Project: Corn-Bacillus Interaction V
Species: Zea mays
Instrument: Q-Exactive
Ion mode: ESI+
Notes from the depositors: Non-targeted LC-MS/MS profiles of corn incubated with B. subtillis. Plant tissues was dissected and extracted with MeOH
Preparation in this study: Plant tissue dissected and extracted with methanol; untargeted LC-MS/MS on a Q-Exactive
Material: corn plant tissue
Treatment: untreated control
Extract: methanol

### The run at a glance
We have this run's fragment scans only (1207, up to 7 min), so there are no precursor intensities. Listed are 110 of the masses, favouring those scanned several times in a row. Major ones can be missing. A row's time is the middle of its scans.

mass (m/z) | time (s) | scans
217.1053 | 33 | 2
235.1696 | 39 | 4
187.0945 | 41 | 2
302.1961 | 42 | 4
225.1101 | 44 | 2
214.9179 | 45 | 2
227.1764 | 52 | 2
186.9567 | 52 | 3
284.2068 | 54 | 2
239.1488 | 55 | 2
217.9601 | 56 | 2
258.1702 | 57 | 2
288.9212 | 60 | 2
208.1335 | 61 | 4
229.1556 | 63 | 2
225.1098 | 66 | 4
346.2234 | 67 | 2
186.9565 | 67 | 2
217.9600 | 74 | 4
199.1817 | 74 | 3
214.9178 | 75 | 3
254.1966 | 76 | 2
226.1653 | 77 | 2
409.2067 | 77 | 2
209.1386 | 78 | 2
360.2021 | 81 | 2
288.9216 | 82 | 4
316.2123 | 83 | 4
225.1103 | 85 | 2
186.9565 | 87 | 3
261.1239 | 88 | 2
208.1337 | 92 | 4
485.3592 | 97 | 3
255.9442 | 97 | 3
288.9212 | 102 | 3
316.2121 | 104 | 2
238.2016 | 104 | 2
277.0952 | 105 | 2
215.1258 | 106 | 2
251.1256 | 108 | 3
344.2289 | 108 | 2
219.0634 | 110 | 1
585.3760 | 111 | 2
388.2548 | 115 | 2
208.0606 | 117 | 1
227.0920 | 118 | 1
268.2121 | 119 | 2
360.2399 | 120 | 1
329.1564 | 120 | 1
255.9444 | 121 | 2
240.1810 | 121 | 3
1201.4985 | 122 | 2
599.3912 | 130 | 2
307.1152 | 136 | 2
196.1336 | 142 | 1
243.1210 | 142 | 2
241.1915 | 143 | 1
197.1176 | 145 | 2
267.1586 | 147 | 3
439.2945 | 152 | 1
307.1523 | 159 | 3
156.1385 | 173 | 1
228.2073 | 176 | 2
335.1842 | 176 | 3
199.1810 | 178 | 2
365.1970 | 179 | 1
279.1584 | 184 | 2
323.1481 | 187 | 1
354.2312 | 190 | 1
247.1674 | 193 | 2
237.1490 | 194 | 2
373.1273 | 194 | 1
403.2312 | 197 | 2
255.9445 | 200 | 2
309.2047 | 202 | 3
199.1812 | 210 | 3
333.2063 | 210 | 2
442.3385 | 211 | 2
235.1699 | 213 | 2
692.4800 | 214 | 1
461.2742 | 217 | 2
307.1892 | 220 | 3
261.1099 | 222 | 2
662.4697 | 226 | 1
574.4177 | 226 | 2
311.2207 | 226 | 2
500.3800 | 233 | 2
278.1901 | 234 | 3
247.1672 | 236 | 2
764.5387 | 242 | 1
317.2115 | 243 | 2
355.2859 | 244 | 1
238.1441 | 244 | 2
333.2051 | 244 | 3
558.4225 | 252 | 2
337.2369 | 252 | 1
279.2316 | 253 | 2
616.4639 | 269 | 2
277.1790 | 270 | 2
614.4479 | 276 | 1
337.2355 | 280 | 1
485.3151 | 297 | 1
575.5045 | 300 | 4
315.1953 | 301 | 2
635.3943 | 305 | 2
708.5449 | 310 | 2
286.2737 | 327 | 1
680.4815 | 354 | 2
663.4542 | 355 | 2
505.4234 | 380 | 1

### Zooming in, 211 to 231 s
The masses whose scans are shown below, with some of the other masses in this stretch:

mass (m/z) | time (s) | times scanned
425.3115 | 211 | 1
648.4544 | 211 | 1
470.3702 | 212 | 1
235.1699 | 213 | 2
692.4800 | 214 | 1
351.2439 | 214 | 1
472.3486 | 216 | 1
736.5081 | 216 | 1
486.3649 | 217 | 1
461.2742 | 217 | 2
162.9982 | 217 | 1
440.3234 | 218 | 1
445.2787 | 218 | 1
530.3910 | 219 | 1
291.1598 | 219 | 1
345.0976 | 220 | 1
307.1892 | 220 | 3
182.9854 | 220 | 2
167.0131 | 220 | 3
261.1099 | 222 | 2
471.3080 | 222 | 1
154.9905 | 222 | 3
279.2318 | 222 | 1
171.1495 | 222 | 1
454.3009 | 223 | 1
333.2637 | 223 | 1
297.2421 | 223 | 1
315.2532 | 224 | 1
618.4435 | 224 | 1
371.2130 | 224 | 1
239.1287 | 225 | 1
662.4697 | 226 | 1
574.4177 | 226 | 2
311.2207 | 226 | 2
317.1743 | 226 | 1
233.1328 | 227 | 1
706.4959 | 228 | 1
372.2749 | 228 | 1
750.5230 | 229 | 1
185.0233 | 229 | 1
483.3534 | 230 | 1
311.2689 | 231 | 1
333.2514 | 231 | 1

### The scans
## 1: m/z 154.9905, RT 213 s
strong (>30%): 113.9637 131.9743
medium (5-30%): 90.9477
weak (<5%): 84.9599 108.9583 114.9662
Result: Reads as inorganic or metal-containing ion.

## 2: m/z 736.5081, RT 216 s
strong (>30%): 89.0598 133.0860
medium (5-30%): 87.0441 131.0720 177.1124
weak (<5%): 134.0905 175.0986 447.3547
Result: Ion C34H74NO15+, likely [M+NH4]+ of C34H70O15; structure open. A better scan would help confirm this.
Peaks: 87.0441: C4H7O2+ | 89.0598: C4H9O2+ | 133.0860: C6H13O3+ | 177.1124: C8H17O4+
Ranked candidates for C34H70O15 [M+NH4]+: CCCCCCOCCOCCOCCOCCOCCOCCOCCOCCOCCOCCOCCOCCOCCOCCO (in silico): 13% | something else: 87%

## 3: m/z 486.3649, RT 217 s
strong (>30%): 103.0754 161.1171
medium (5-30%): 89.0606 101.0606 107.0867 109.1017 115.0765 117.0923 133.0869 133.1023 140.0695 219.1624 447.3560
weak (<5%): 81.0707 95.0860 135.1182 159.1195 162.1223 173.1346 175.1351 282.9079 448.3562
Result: Ion C23H52NO9+, likely [M+NH4]+ of C23H48O9; structure open. A better scan would help confirm this.
Peaks: 89.0606: C4H9O2+ | 101.0606: C5H9O2+ | 103.0754: C5H11O2+ | 109.1017: C8H13+ | 115.0765: C6H11O2+ | 133.0869: C6H13O3+ | 161.1171: C8H17O3+

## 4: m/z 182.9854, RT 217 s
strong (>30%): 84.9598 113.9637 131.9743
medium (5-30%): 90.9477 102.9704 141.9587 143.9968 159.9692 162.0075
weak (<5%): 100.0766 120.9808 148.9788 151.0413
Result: Reads as inorganic or metal-containing ion.

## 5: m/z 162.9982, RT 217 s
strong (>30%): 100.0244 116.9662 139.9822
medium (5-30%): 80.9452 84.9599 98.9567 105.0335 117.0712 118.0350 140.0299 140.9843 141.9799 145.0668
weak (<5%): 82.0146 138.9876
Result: Reads as inorganic or metal-containing ion. A better scan would help confirm this.

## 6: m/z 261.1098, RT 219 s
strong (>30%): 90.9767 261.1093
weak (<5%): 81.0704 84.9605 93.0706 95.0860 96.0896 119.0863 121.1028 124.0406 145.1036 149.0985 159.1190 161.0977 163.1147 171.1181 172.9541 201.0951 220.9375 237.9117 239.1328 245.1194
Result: Reads as inorganic or metal-containing ion.

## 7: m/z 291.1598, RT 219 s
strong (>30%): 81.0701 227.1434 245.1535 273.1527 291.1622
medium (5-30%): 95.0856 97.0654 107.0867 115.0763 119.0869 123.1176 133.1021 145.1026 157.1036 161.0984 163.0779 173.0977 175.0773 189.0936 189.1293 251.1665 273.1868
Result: Losses from the precursor: CH2O2 to 245.1535, CH2O2 + H2O to 227.1434, C6H10O4 to 145.1026. Small ions: 133.1021 C10H13+, 123.1176 C9H15+, 115.0763 C6H11O2+, 97.0654 C6H9O+, 95.0856 C7H11+, 81.0701 C6H9+.

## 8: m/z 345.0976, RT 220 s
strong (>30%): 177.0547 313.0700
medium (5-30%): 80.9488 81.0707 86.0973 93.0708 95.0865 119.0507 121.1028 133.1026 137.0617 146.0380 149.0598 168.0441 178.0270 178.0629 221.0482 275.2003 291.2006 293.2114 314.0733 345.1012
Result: Losses from the precursor: CH4O to 313.0700. Small ions: 95.0865 C7H11+, 93.0708 C7H9+, 86.0973 C5H12N+, 81.0707 C6H9+.

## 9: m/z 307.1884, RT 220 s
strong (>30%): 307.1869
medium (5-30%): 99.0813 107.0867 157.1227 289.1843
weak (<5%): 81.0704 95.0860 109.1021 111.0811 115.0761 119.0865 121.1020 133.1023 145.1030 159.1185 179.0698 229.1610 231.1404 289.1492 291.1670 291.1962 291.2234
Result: Small ions: 157.1227 C9H17O2+, 121.1020 C9H13+, 115.0761 C6H11O2+, 111.0811 C7H11O+, 109.1021 C8H13+, 99.0813 C6H11O+, 95.0860 C7H11+, 81.0704 C6H9+.

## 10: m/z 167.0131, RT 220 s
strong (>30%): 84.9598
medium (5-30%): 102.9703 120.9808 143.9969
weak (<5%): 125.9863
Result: Reads as inorganic or metal-containing ion.

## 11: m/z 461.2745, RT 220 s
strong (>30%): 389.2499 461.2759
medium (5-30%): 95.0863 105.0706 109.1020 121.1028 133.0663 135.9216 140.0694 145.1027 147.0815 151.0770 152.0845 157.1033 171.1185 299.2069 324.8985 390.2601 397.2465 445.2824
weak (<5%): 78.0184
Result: Small ions: 109.1020 C8H13+, 105.0706 C8H9+, 95.0863 C7H11+.

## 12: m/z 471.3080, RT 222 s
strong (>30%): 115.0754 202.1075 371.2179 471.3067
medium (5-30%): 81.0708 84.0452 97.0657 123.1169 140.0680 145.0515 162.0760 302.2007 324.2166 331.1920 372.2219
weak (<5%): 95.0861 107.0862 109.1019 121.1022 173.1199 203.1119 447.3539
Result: Ion formula probably C24H43N2O7+. A better scan would help confirm this.
Peaks: 81.0708: C6H9+ | 84.0452: C4H6NO+ | 95.0861: C7H11+ | 97.0657: C6H9O+ | 107.0862: C8H11+ | 109.1019: C8H13+ | 115.0754: C6H11O2+ | 121.1022: C9H13+ | 123.1169: C9H15+ | 145.0515: C9H7NO+• | 162.0760: C6H12NO4+ | 202.1075: C9H16NO4+ | 324.2166: C18H30NO4+ | 371.2179: C18H31N2O6+ | 471.3067: precursor

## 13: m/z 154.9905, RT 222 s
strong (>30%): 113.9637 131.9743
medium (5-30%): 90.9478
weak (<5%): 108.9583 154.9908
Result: Reads as inorganic or metal-containing ion.

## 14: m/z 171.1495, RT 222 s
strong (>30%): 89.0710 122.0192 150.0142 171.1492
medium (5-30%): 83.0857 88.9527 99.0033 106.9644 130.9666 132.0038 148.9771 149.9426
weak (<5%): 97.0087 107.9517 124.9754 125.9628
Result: Ion formula probably C9H19N2O+. This spectrum alone may not be enough to confirm it. Much of the strong signal is not assigned to this ion.

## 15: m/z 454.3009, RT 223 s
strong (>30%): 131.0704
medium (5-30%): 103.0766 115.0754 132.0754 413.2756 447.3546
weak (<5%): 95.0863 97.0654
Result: Ion formula probably C21H44NO9+.
Peaks: 115.0754: C6H11O2+ | 131.0704: C6H11O3+ | 413.2756: C19H41O9+ loss of C2H3N

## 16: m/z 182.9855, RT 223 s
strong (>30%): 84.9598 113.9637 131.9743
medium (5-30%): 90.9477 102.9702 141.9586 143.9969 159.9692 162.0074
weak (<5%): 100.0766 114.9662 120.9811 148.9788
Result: Reads as inorganic or metal-containing ion.

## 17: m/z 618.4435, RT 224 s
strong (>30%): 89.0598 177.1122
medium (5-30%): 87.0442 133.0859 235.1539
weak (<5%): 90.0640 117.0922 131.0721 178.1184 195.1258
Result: Ion C29H64NO12+, likely [M+NH4]+ of C29H60O12; structure open. Class: Organooxygen compounds.
Peaks: 87.0442: C4H7O2+ | 89.0598: C4H9O2+ | 133.0859: C6H13O3+ | 177.1122: C8H17O4+ | 235.1539: C11H23O5+
Ranked candidates for C29H60O12 [M+NH4]+: CC(CO)OCC(C)OCC(C)OCC(C)OCC(C)OCC(C)OCC(C)OCCOCCOCCOCCO (in silico): 10% | something else: 90%

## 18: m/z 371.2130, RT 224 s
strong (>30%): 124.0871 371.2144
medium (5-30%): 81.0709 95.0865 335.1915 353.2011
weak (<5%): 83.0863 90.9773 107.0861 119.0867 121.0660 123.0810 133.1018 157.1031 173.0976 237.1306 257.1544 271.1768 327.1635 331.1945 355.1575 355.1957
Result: Ion formula probably C22H28FN2O2+.
Peaks: 81.0709: C6H9+ | 83.0863: C6H11+ | 95.0865: C7H11+ | 119.0867: C6H12FO+ | 121.0660: C5H10FO2+ | 157.1031: C9H14FO+ | 173.0976: C9H14FO2+ | 257.1544: C17H21O2+ | 335.1915: C22H24FN2+ loss of 2 H2O | 353.2011: C22H26FN2O+ loss of H2O | 355.1957: C22H26FNO2+• | 371.2144: precursor

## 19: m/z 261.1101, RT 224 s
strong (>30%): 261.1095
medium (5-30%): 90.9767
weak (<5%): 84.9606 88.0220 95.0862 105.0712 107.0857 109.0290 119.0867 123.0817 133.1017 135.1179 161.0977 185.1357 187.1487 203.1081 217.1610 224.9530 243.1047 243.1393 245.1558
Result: Ion formula probably C13H18NaO4+. This ion alone may not settle the call.

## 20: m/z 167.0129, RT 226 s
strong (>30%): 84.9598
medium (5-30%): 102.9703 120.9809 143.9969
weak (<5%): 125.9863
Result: Likely calcium adduct ion: CaC5H7N2O2+.

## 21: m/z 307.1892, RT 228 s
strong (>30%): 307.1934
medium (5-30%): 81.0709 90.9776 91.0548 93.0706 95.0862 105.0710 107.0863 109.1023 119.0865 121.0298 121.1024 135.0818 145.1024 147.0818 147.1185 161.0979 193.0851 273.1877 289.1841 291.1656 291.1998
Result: Small ions: 107.0863 C8H11+, 105.0710 C8H9+, 95.0862 C7H11+, 93.0706 C7H9+, 91.0548 C7H7+, 81.0709 C6H9+. Commonly read as 91.0548 (benzyl or tropylium), though other structures fit.

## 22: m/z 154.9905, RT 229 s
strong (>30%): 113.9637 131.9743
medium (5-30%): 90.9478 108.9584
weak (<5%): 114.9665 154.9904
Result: Reads as inorganic or metal-containing ion.

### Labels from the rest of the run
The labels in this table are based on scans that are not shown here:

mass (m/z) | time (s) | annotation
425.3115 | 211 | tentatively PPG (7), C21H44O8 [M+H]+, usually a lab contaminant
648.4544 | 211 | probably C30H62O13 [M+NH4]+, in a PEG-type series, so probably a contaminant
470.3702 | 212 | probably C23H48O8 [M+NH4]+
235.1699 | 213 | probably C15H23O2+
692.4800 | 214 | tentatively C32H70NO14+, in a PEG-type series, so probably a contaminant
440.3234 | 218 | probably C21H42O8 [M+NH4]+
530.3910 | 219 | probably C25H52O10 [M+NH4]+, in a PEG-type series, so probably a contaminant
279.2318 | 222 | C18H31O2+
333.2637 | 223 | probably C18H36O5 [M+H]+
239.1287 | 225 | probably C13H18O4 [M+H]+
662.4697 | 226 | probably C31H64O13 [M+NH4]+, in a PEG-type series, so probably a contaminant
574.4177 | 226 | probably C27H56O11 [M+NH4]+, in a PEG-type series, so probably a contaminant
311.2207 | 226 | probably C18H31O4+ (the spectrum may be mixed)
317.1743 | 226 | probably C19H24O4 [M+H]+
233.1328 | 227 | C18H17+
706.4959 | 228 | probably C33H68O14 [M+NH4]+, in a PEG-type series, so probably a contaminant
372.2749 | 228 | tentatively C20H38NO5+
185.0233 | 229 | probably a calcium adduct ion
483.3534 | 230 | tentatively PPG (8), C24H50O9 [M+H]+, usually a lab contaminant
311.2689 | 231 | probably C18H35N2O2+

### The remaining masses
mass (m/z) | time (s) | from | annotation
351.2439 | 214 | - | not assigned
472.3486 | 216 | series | probably an ethoxylated polymer, in a series 44.026 Da apart in neutral mass
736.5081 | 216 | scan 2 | probably C34H70O15 [M+NH4]+, in a PEG-type series, so probably a contaminant
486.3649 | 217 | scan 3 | probably C23H48O9 [M+NH4]+, in a PEG-type series, so probably a contaminant
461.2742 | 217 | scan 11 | not assigned
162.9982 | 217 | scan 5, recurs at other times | probably an inorganic or metal-containing ion (perhaps background, or a peak's tail)
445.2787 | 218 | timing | probably [M+Na]+ of the molecule that gives 440.3234 (C21H42O8)
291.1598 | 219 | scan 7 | not assigned
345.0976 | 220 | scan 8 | not assigned
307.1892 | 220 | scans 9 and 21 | not assigned
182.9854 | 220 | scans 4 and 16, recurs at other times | probably an inorganic or metal-containing ion (perhaps background, or a peak's tail)
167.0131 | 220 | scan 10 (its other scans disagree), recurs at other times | probably an inorganic or metal-containing ion (perhaps background, or a peak's tail)
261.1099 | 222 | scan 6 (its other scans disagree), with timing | probably [M+Na]+ of the molecule that gives 239.1287 (C13H18O4)
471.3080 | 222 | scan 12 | tentatively C24H43N2O7+
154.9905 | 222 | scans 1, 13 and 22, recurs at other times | probably an inorganic or metal-containing ion (perhaps background, or a peak's tail)
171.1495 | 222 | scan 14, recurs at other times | tentatively C9H19N2O+ (the spectrum may be mixed) (perhaps background, or a peak's tail)
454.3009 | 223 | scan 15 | tentatively C21H44NO9+
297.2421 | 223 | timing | probably [M+H-2H2O]+ of the molecule that gives 333.2637 (C18H36O5)
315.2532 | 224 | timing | probably [M+H-H2O]+ of the molecule that gives 333.2637 (C18H36O5)
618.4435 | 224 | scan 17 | probably C29H60O12 [M+NH4]+, in a PEG-type series, so probably a contaminant
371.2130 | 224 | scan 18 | tentatively C22H28FN2O2+
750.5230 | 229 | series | probably an ethoxylated polymer, in a series 44.026 Da apart in neutral mass
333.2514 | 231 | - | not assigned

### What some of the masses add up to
- At 218 s, 2 masses probably come from one molecule, C21H42O8: 440.3234 [M+NH4]+ and 445.2787 [M+Na]+.
- At 223 s, 3 masses probably come from one molecule, C18H36O5: 333.2637 [M+H]+, 315.2532 [M+H-H2O]+ and 297.2421 [M+H-2H2O]+.
- At 225 s, 2 masses probably come from one molecule, C13H18O4: 239.1287 [M+H]+ and 261.1099 [M+Na]+.